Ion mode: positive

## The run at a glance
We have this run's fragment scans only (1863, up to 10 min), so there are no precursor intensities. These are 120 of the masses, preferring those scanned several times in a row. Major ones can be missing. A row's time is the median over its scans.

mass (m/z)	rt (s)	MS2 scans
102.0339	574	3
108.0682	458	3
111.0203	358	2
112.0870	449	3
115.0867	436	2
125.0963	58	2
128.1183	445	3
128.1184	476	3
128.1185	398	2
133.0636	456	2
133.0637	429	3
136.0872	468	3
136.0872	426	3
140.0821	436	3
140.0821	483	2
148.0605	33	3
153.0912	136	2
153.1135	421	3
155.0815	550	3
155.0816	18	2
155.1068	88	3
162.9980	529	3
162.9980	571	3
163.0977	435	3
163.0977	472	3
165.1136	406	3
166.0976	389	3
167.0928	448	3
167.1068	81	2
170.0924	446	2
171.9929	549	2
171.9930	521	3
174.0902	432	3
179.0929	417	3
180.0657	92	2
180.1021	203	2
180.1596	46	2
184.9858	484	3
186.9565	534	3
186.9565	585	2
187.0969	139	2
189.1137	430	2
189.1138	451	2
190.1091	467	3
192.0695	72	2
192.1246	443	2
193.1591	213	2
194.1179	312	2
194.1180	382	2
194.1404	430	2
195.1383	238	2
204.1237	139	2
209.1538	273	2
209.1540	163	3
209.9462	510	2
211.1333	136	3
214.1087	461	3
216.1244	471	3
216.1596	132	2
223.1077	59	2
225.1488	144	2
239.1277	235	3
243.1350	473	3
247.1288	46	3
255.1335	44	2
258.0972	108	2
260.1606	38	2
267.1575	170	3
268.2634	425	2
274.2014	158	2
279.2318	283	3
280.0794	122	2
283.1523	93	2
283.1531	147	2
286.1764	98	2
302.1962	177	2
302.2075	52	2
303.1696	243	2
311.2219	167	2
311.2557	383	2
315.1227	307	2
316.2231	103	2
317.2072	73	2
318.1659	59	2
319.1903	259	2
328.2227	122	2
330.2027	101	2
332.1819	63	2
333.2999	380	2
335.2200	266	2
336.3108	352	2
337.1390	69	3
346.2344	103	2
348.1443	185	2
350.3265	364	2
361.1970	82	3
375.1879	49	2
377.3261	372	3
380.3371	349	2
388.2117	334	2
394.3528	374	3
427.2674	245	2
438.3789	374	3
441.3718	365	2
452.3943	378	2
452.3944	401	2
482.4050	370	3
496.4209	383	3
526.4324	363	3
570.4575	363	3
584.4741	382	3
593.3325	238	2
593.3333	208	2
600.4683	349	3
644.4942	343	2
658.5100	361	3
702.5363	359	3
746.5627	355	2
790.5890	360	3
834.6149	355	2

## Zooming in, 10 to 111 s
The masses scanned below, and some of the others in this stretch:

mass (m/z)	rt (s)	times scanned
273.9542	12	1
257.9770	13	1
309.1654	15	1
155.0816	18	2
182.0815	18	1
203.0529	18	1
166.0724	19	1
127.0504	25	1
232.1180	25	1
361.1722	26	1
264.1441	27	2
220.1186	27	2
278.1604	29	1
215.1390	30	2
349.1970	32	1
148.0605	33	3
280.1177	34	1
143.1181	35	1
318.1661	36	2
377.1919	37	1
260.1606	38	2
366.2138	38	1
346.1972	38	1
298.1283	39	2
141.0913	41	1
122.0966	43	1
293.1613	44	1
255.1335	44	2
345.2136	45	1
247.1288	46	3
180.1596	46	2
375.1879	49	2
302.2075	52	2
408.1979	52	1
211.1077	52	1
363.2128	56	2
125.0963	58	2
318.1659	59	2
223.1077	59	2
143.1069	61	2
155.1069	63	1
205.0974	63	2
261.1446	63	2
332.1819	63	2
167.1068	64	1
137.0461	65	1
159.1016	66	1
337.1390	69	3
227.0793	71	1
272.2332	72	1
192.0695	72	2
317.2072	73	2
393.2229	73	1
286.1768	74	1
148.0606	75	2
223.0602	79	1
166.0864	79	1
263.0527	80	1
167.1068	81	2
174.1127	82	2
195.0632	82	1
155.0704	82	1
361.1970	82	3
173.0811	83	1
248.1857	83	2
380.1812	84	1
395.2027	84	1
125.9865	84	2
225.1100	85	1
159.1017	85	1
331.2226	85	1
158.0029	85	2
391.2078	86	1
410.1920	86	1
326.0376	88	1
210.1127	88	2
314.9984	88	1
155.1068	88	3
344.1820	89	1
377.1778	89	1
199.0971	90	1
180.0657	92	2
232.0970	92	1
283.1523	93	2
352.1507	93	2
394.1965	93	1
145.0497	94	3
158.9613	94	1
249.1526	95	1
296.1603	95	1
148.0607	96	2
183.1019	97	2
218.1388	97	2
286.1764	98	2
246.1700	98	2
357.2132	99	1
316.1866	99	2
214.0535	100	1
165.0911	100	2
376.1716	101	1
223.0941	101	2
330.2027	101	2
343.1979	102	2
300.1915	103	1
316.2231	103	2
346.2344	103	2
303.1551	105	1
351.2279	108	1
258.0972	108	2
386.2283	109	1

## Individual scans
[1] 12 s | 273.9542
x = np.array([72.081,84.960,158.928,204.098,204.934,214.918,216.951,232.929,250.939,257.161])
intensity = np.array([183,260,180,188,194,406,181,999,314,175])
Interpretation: Likely inorganic or metal-containing ion. (p = 0.80)

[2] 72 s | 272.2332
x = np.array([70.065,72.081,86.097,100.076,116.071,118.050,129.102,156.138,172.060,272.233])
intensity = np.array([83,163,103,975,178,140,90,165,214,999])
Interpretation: C14H30N3O2+; most likely C14H29N3O2 as [M+H]+. No structure assigned. (p = 0.86).
Peaks: 70.065 = C4H8N+; 72.081 = C4H10N+; 86.097 = C5H12N+ (C9H18N2O2 lost); 100.076 = C5H10NO+ (C9H20N2O lost); 116.071 = C5H10NO2+ (C9H20N2 lost); 129.102 = C6H13N2O+ (C8H17NO lost); 156.138 = C9H18NO+ (C5H12N2O lost); 272.233 = precursor

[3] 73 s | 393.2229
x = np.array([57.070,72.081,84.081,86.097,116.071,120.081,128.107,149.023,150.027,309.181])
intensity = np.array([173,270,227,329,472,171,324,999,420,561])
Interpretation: Tentative composition C17H33N2O8+. A better scan would help confirm this. (p = 0.72).
Peaks: 57.070 = C4H9+; 72.081 = C4H10N+; 84.081 = C5H10N+; 86.097 = C5H12N+; 116.071 = C5H10NO2+; 120.081 = C8H10N+; 128.107 = C7H14NO+; 149.023 = C8H5O3+; 309.181 = C16H25N2O4+

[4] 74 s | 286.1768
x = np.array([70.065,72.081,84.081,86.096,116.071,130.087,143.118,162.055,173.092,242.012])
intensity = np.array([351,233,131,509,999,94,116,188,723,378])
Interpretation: Small ions: 173.092 C7H13N2O3+, 143.118 C7H15N2O+, 130.087 C6H12NO2+, 116.071 C5H10NO2+, 86.096 C5H12N+, 84.081 C5H10N+, 72.081 C4H10N+, 70.065 C4H8N+. Formula: undetermined. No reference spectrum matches. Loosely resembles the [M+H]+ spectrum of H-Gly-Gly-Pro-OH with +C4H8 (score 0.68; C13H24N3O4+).

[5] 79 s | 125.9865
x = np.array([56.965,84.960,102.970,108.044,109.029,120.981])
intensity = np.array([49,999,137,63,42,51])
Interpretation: Probably not a sample metabolite as such: calcium adduct ion, CaC3H4NO2+. (p = 0.65)

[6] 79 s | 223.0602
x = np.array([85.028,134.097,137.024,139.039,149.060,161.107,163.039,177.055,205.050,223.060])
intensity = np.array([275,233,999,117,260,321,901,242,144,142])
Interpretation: The ion is C11H11O5+. (p = 0.99).
Peaks: 85.028 = C4H5O2+ (C7H6O3 lost); 137.024 = C7H5O3+ (C4H6O2 lost); 139.039 = C7H7O3+ (C4H4O2 lost); 149.060 = C9H9O2+ (C2H2O3 lost); 163.039 = C9H7O3+ (C2H4O2 lost); 177.055 = C10H9O3+ (CH2O2 lost); 205.050 = C11H9O4+ (H2O lost); 223.060 = precursor

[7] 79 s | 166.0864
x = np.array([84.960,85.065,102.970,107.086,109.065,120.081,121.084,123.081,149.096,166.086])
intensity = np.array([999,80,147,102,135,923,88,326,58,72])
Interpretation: The ion is C9H12NO2+. (p = 1.00).
Peaks: 85.065 = C5H9O+ (C4H3NO lost); 107.086 = C8H11+ (CHNO2 lost); 109.065 = C7H9O+ (C2H3NO lost); 120.081 = C8H10N+ (CH2O2 lost); 123.081 = C8H11O+ (HNCO lost); 166.086 = precursor

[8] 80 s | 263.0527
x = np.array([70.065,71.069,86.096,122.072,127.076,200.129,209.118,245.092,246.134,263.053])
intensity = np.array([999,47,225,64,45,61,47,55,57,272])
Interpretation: Small ions: 122.072 C6H8N3+, 86.096 C5H12N+, 70.065 C4H8N+. Formula: undetermined. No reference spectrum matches.

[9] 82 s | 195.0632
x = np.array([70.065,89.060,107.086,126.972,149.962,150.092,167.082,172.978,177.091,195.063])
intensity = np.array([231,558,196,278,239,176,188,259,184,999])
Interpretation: Small ions: 89.060 C4H9O2+. Formula: undetermined. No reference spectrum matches.

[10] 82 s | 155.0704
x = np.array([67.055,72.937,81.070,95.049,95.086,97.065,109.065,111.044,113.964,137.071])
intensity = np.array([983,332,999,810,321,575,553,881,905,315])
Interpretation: Mass differences fit CH2O2 to 109.065, C2H4O2 to 95.049, C2H2O3 to 81.070. Small ions: 111.044 C6H7O2+, 109.065 C7H9O+, 97.065 C6H9O+, 95.086 C7H11+, 95.049 C6H7O+, 81.070 C6H9+, 67.055 C5H7+. Formula: undetermined. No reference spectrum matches.

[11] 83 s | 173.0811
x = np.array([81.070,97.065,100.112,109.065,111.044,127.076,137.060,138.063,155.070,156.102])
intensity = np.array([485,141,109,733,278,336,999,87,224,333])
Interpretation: C8H13O4+; most likely C8H12O4 as [M+H]+. No structure assigned. (p = 0.80).
Peaks: 81.070 = C6H9+ (C2H4O4 lost); 97.065 = C6H9O+ (C2H4O3 lost); 109.065 = C7H9O+ (CH2O2 + H2O lost); 111.044 = C6H7O2+ (C2H6O2 lost); 127.076 = C7H11O2+ (CH2O2 lost); 137.060 = C8H9O2+ (2 H2O lost); 155.070 = C8H11O3+ (H2O lost)

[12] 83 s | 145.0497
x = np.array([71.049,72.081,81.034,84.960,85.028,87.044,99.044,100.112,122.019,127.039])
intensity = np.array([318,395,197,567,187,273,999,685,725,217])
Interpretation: Mass differences fit H2O to 127.039, CH2O2 to 99.044, CH2O2 + H2O to 81.034, C2H2O3 to 71.049. Small ions: 127.039 C6H7O3+, 99.044 C5H7O2+, 87.044 C4H7O2+, 85.028 C4H5O2+, 81.034 C5H5O+, 71.049 C4H7O+. Formula: undetermined. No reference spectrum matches.

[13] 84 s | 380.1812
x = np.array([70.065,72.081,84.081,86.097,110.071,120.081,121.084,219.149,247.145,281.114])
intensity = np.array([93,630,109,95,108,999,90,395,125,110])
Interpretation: Tentatively Val-Phe-Asp, CC(C)C(N)C(=O)NC(Cc1ccccc1)C(=O)NC(CC(=O)O)C(=O)O or a related isomer (C18H25N3O6, [M+H]+). (p = 0.62). Class: Polypeptides.
Peaks: 70.065 = C4H8N+; 72.081 = C4H10N+; 84.081 = C5H10N+; 86.097 = C5H12N+; 110.071 = C5H8N3+; 120.081 = C8H10N+; 219.149 = C13H19N2O+ (C5H7NO5 lost); 247.145 = C14H19N2O2+ (C4H7NO4 lost); 281.114 = C13H17N2O5+ (C5H9NO lost)

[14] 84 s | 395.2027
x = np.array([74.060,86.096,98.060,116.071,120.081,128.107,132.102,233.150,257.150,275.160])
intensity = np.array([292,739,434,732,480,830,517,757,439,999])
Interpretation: Tentative composition C16H31N2O9+. (p = 0.64).
Peaks: 74.060 = C3H8NO+; 86.096 = C5H12N+; 98.060 = C5H8NO+; 116.071 = C5H10NO2+; 120.081 = C8H10N+; 128.107 = C7H14NO+; 132.102 = C6H14NO2+; 233.150 = C10H21N2O4+ (C6H10O5 lost); 257.150 = C12H21N2O4+ (C4H10O5 lost); 275.160 = C12H23N2O5+ (C4H8O4 lost)

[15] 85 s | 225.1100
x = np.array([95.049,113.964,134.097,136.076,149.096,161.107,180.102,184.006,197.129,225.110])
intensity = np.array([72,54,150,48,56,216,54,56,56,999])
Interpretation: Small ions: 161.107 C10H13N2+, 134.097 C9H12N+. Formula: undetermined. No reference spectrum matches.

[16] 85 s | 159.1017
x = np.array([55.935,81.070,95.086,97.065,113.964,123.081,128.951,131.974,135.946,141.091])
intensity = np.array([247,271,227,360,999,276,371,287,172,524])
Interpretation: C8H15O3+; most likely C8H14O3 as [M+H]+. No structure assigned. Much of the strong signal is not assigned to this ion.

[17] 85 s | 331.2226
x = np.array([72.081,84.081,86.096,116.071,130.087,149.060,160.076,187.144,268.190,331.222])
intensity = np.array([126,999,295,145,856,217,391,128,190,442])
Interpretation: C16H31N2O5+; most likely C16H30N2O5 as [M+H]+. No structure assigned. (p = 0.71).
Peaks: 72.081 = C4H10N+; 84.081 = C5H10N+; 86.096 = C5H12N+; 116.071 = C5H10NO2+; 130.087 = C6H12NO2+; 149.060 = C9H9O2+; 160.076 = C10H10NO+; 187.144 = C9H19N2O2+ (C7H12O3 lost); 268.190 = C15H26NO3+ (CH5NO2 lost); 331.222 = precursor

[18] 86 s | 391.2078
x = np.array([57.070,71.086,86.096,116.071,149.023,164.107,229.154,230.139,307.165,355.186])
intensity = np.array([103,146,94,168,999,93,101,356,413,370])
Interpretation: Tentative composition C17H31N2O8+. Another ion of the same compound would help confirm this. (p = 0.55).
Peaks: 57.070 = C4H9+; 71.086 = C5H11+; 86.096 = C5H12N+; 116.071 = C5H10NO2+; 149.023 = C8H5O3+; 164.107 = C10H14NO+; 229.154 = C11H21N2O3+ (C6H10O5 lost); 230.139 = C11H20NO4+ (C6H11NO4 lost); 307.165 = C16H23N2O4+; 355.186 = C17H27N2O6+ (2 H2O lost)

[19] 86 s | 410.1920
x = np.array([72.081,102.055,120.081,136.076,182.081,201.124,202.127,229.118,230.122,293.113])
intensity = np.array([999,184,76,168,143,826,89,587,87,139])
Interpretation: C19H28N3O7+; most likely C19H27N3O7 as [M+H]+. No structure assigned. (p = 0.99). Class: Polypeptides.
Peaks: 72.081 = C4H10N+; 102.055 = C4H8NO2+; 120.081 = C8H10N+; 136.076 = C8H10NO+; 182.081 = C9H12NO3+; 201.124 = C9H17N2O3+; 229.118 = C10H17N2O4+ (C9H11NO3 lost); 293.113 = C14H17N2O5+ (C5H11NO2 lost)
Ranked candidates for C19H27N3O7 [M+H]+: 0.44 Val-Glu-Tyr, CC(C)C(N)C(=O)NC(CCC(=O)O)C(=O)NC(Cc1ccc(O)cc1)C(=O)O; 0.05 Glu-Val-Tyr, CC(C)C(NC(=O)C(N)CCC(=O)O)C(=O)NC(Cc1ccc(O)cc1)C(=O)O; 0.51 not listed

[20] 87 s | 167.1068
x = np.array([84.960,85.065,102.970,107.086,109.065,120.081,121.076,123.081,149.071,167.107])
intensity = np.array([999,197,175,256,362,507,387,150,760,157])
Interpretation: Mass differences fit C2H4O2 to 107.086. Small ions: 123.081 C8H11O+, 121.076 C7H9N2+, 120.081 C8H10N+, 109.065 C7H9O+, 107.086 C8H11+, 85.065 C5H9O+. Formula: undetermined. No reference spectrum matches.

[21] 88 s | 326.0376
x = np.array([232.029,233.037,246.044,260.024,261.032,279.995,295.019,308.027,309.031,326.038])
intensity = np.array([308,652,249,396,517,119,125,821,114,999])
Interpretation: Likely Urothion, CSc1c(C(O)CO)sc2nc3nc(N)[nH]c(=O)c3nc12 (C11H11N5O3S2, [M+H]+). (p = 0.77). Class: Pteridines and derivatives.
Peaks: 232.029 = C9H6N5OS+ (C2H6O2S lost); 233.037 = C9H7N5OS+•; 246.044 = C10H8N5OS+ (CH4O2S lost); 260.024 = C10H6N5O2S+; 261.032 = C10H7N5O2S+•; 279.995 = C9H6N5O2S2+ (C2H6O lost); 295.019 = C10H9N5O2S2+•; 308.027 = C11H10N5O2S2+ (H2O lost); 326.038 = precursor
Ranked candidates for C11H11N5O3S2 [M+H]+: 0.77 Urothion, CSc1c(C(O)CO)sc2nc3nc(N)[nH]c(=O)c3nc12; 0.23 not listed

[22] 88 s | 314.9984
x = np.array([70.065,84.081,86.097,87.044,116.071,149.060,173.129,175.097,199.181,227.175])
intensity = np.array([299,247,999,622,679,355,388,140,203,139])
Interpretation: Small ions: 87.044 C4H7O2+, 86.097 C5H12N+, 84.081 C5H10N+, 70.065 C4H8N+. Formula: undetermined. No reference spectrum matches.

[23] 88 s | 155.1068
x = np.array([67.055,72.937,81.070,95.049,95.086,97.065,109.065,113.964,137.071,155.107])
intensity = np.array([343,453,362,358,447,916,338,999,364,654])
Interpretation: Mass differences fit C2H6O to 109.065, C2H4O2 to 95.086. Small ions: 109.065 C7H9O+, 97.065 C6H9O+, 95.086 C7H11+, 95.049 C6H7O+, 81.070 C6H9+, 67.055 C5H7+. Formula: undetermined. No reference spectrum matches.

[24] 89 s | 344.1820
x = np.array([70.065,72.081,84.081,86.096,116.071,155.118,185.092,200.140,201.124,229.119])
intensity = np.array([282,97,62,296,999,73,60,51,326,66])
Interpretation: C15H26N3O6+; most likely C15H25N3O6 as [M+H]+. No structure assigned. (p = 0.98). Class: Carboxylic acids and derivatives.
Peaks: 70.065 = C4H8N+; 72.081 = C4H10N+; 84.081 = C5H10N+; 86.096 = C5H12N+; 116.071 = C5H10NO2+; 155.118 = C8H15N2O+ (C7H11NO5 lost); 185.092 = C8H13N2O3+ (C7H13NO3 lost); 200.140 = C9H18N3O2+ (C6H8O4 lost); 201.124 = C9H17N2O3+ (C6H9NO3 lost); 229.119 = C10H17N2O4+ (C5H9NO2 lost)
Ranked candidates for C15H25N3O6 [M+H]+: 0.06 Asp-Ile-Pro, CCC(C)C(NC(=O)C(N)CC(=O)O)C(=O)N1CCCC1C(=O)O; 0.04 Asp-Leu-Pro, CC(C)CC(NC(=O)C(N)CC(=O)O)C(=O)N1CCCC1C(=O)O; 0.90 not listed

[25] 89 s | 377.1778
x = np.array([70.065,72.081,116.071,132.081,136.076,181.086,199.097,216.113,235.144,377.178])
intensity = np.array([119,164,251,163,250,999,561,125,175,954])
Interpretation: Small ions: 136.076 C8H10NO+, 132.081 C9H10N+, 116.071 C5H10NO2+, 72.081 C4H10N+, 70.065 C4H8N+. Formula: undetermined. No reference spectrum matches.

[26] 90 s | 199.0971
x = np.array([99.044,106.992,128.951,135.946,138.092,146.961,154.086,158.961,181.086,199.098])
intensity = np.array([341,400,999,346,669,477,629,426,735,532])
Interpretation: Mass differences fit H2O to 181.086. Small ions: 154.086 C8H12NO2+, 138.092 C8H12NO+, 99.044 C5H7O2+. Formula: undetermined. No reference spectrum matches.

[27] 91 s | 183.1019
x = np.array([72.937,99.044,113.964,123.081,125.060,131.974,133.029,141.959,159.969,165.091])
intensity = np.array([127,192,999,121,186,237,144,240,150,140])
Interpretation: C10H15O3+; most likely C10H14O3 as [M+H]+. No structure assigned. Much of the strong signal is not assigned to this ion.

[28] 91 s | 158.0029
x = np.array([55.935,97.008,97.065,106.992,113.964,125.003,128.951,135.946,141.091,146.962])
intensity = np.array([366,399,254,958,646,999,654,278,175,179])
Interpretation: Probably not a sample metabolite as such: iron adduct ion, FeC5H10O2+. (p = 0.97)

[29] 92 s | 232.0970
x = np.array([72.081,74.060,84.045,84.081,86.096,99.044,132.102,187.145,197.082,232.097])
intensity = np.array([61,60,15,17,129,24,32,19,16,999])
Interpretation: The ion is C13H14NO3+. A better scan would help confirm this.

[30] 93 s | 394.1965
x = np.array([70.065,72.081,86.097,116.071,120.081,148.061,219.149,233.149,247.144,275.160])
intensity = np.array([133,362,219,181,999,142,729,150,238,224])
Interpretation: Tentatively Val-Phe-Glu, CC(C)C(N)C(=O)NC(Cc1ccccc1)C(=O)NC(CCC(=O)O)C(=O)O or a related isomer (C19H27N3O6, [M+H]+). (p = 0.52).
Peaks: 70.065 = C4H8N+; 72.081 = C4H10N+; 86.097 = C5H12N+; 116.071 = C5H10NO2+; 120.081 = C8H10N+; 148.061 = C5H10NO4+; 219.149 = C13H19N2O+ (C6H9NO5 lost); 233.149 = C10H21N2O4+ (C9H7NO2 lost); 247.144 = C14H19N2O2+ (C5H9NO4 lost); 275.160 = C12H23N2O5+ (C7H5NO lost)

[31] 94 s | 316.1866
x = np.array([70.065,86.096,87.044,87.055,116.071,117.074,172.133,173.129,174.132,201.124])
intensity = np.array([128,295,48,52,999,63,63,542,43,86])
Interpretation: C14H26N3O5+; most likely C14H25N3O5 as [M+H]+. No structure assigned. (p = 0.98). Class: Carboxylic acids and derivatives.
Peaks: 70.065 = C4H8N+; 86.096 = C5H12N+; 87.044 = C4H7O2+; 87.055 = C3H7N2O+; 116.071 = C5H10NO2+; 172.133 = C9H18NO2+ (C5H8N2O3 lost); 173.129 = C8H17N2O2+ (C6H9NO3 lost); 201.124 = C9H17N2O3+ (C5H9NO2 lost)
Ranked candidates for C14H25N3O5 [M+H]+: 0.22 Ser-Ile-Pro, CCC(C)C(NC(=O)C(N)CO)C(=O)N1CCCC1C(=O)O; 0.17 Ser-Leu-Pro, CC(C)CC(NC(=O)C(N)CO)C(=O)N1CCCC1C(=O)O; 0.61 not listed

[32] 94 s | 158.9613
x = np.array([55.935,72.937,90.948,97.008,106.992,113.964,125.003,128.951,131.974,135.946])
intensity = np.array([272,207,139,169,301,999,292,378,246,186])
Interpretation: Likely salt cluster ion. (p = 0.80)

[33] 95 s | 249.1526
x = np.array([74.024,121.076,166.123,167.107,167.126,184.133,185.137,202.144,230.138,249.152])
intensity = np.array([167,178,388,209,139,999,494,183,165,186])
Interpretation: Tentative composition C11H22NO5+. What was isolated is the M+1 isotope of that ion. (p = 0.63)

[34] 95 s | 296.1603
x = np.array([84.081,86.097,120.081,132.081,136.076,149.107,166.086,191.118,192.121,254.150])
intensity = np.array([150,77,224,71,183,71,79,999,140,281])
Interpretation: Tentative composition C14H22N3O4+. (p = 0.66).
Peaks: 84.081 = C5H10N+; 86.097 = C5H12N+; 120.081 = C8H10N+ (C6H12N2O4 lost); 132.081 = C9H10N+ (C5H12N2O4 lost); 136.076 = C8H10NO+ (C6H12N2O3 lost); 149.107 = C9H13N2+ (C5H9NO4 lost); 166.086 = C9H12NO2+ (C5H10N2O2 lost); 191.118 = C11H15N2O+ (C3H7NO3 lost); 254.150 = C12H20N3O3+ (C2H2O lost)
Ranked candidates for C14H18N2O4 [M+NH4]+: 0.15 2-(2-acetamidopropanoylamino)-3-phenylpropanoic acid, CC(=O)NC(C)C(=O)NC(Cc1ccccc1)C(=O)O; 0.85 not listed

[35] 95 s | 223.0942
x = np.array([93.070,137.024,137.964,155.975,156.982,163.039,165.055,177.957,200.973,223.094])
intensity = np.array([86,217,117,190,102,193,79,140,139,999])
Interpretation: Small ions: 93.070 C7H9+. Formula: undetermined. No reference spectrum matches.

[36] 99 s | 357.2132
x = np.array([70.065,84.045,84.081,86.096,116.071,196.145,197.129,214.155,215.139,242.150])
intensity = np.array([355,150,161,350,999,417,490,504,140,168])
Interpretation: C16H29N4O5+; most likely C16H28N4O5 as [M+H]+. No structure assigned. (p = 0.95). Class: Carboxylic acids and derivatives.
Peaks: 70.065 = C4H8N+; 84.045 = C4H6NO+; 84.081 = C5H10N+; 86.096 = C5H12N+; 116.071 = C5H10NO2+; 196.145 = C10H18N3O+ (C6H11NO4 lost); 197.129 = C10H17N2O2+ (C6H12N2O3 lost); 214.155 = C10H20N3O2+ (C6H9NO3 lost); 215.139 = C10H19N2O3+ (C6H10N2O2 lost); 242.150 = C11H20N3O3+ (C5H9NO2 lost)
Ranked candidates for C16H28N4O5 [M+H]+: 0.46 Gln-Leu-Pro, CC(C)CC(NC(=O)C(N)CCC(N)=O)C(=O)N1CCCC1C(=O)O; 0.12 Gln-Ile-Pro, CCC(C)C(NC(=O)C(N)CCC(N)=O)C(=O)N1CCCC1C(=O)O; 0.42 not listed

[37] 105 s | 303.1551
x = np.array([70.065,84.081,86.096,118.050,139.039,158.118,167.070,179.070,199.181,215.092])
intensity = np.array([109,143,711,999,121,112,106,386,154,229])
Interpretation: Tentative composition C13H23N2O6+. (p = 0.83). Class: Carboxylic acids and derivatives.
Peaks: 70.065 = C4H8N+; 84.081 = C5H10N+; 86.096 = C5H12N+; 118.050 = C4H8NO3+ (C9H15NO3 lost); 139.039 = C7H7O3+ (C6H16N2O3 lost); 158.118 = C8H16NO2+ (C5H7NO4 lost); 167.070 = C9H11O3+ (C4H12N2O3 lost); 179.070 = C10H11O3+; 215.092 = C10H15O5+ (C3H8N2O lost)
Ranked candidates for C13H19NO6 [M+NH4]+: 0.14 CC(C)CC(NC=C1C(=O)OC(C)(C)OC1=O)C(=O)O; 0.86 not listed

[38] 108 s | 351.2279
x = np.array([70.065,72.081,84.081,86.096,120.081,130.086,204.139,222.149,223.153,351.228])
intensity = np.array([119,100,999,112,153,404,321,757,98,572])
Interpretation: C19H31N2O4+ fits the precursor's mass; [M+H]+ of C19H30N2O4. Structure not assigned.
Peaks: 70.065 = C4H8N+; 72.081 = C4H10N+; 84.081 = C5H10N+; 86.096 = C5H12N+; 120.081 = C8H10N+; 130.086 = C6H12NO2+; 204.139 = C13H18NO+ (C6H13NO3 lost); 222.149 = C13H20NO2+ (C6H11NO2 lost); 351.228 = precursor

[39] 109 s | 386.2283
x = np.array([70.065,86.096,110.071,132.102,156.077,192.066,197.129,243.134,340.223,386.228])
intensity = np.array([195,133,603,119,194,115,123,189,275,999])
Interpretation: C18H32N3O6+; most likely C18H31N3O6 as [M+H]+. No structure assigned. (p = 0.77).
Peaks: 70.065 = C4H8N+; 86.096 = C5H12N+; 110.071 = C5H8N3+; 132.102 = C6H14NO2+; 156.077 = C6H10N3O2+; 192.066 = C10H10NO3+; 197.129 = C10H17N2O2+ (C8H15NO4 lost); 243.134 = C11H19N2O4+ (C7H13NO2 lost); 340.223 = C17H30N3O4+ (CH2O2 lost); 386.228 = precursor

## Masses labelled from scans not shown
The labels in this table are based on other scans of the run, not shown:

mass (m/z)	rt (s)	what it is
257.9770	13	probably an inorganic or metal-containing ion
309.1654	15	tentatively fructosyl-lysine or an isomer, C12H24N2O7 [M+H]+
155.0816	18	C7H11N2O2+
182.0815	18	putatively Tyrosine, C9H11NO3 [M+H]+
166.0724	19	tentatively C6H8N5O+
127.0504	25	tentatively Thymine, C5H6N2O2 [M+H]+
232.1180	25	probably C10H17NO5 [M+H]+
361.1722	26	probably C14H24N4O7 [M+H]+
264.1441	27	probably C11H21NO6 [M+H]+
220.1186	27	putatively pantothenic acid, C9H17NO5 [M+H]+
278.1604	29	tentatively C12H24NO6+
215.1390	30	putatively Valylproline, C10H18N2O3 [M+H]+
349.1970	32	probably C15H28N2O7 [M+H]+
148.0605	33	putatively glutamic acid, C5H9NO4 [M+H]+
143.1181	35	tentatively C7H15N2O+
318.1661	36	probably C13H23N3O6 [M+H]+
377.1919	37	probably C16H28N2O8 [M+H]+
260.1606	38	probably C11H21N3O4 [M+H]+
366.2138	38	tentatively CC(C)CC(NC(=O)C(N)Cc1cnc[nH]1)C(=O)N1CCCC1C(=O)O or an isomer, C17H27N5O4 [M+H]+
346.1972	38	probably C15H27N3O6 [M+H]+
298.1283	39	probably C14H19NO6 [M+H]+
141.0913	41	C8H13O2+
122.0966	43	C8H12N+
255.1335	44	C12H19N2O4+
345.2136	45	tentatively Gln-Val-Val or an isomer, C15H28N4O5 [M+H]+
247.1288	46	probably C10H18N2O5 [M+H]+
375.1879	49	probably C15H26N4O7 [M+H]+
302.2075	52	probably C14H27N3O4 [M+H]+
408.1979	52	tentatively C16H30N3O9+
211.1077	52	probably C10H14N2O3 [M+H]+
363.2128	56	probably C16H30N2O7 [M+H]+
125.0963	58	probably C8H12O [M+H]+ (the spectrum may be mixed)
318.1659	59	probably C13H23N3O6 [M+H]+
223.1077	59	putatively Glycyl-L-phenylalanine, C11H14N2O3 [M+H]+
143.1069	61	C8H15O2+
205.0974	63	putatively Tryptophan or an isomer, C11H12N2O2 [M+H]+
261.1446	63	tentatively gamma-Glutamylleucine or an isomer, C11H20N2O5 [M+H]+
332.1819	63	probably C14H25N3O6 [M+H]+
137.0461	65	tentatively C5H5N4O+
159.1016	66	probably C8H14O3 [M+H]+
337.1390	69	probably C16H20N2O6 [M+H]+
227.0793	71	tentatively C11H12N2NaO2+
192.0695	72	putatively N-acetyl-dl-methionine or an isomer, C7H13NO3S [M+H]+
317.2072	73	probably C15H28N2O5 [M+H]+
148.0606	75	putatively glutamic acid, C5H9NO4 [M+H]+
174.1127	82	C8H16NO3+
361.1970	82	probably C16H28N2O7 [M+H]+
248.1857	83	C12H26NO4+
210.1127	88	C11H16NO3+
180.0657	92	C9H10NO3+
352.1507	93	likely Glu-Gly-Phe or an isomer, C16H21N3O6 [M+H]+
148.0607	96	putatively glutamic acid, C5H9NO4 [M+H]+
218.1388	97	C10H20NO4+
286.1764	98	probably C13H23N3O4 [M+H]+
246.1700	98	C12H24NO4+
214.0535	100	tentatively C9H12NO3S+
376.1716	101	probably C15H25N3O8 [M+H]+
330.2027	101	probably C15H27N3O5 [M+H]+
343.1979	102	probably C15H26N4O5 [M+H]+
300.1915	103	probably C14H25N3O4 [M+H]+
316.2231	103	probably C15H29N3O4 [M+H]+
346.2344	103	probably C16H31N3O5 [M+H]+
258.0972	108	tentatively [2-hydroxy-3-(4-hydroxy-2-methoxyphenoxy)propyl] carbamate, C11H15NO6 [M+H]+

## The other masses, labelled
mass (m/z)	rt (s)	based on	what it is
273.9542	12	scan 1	probably an inorganic or metal-containing ion
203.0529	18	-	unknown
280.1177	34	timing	probably [M+H-H2O]+ of the molecule that gives 298.1283 (C14H19NO6)
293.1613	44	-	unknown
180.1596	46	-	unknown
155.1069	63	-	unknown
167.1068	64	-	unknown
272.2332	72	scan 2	probably C14H29N3O2 [M+H]+
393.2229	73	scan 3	tentatively C17H33N2O8+
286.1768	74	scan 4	unknown
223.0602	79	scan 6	C11H11O5+
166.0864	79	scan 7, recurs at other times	C9H12NO2+ (perhaps background, or a peak's tail)
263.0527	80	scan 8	unknown
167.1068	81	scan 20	unknown
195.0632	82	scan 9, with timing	probably [M+Na]+ of the molecule that gives 173.0811 (C8H12O4)
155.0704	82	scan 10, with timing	probably [M+H-H2O]+ of the molecule that gives 173.0811 (C8H12O4)
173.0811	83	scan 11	probably C8H12O4 [M+H]+
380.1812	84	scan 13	tentatively Val-Phe-Asp or an isomer, C18H25N3O6 [M+H]+
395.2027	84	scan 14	tentatively C16H31N2O9+
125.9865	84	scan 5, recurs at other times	probably a calcium adduct ion (perhaps background, or a peak's tail)
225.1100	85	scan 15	unknown
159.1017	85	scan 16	probably C8H14O3 [M+H]+ (the spectrum may be mixed)
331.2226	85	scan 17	probably C16H30N2O5 [M+H]+
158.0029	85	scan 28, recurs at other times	probably an iron adduct ion (perhaps background, or a peak's tail)
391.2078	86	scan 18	tentatively C17H31N2O8+
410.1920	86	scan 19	probably C19H27N3O7 [M+H]+
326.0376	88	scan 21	likely Urothion, C11H11N5O3S2 [M+H]+
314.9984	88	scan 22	unknown
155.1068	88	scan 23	unknown
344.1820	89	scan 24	probably C15H25N3O6 [M+H]+
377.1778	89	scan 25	unknown
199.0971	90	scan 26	unknown
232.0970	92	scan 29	probably C13H14NO3+
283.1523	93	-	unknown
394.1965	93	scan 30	tentatively Val-Phe-Glu or an isomer, C19H27N3O6 [M+H]+
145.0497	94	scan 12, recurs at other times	unknown (perhaps background, or a peak's tail)
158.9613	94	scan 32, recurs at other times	probably a salt cluster ion (perhaps background, or a peak's tail)
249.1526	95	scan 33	perhaps an isotope peak of C11H22NO5+
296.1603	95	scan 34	tentatively C14H22N3O4+
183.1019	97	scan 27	probably C10H14O3 [M+H]+ (the spectrum may be mixed)
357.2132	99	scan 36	probably C16H28N4O5 [M+H]+
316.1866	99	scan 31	probably C14H25N3O5 [M+H]+
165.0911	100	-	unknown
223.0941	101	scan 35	unknown
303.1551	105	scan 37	tentatively C13H23N2O6+
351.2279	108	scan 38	probably C19H30N2O4 [M+H]+
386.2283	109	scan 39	probably C18H31N3O6 [M+H]+

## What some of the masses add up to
- At 39 s, 2 masses probably come from one molecule, C14H19NO6: 298.1283 [M+H]+ and 280.1177 [M+H-H2O]+.
- At 83 s, 3 masses probably come from one molecule, C8H12O4: 173.0811 [M+H]+, 195.0632 [M+Na]+ and 155.0704 [M+H-H2O]+.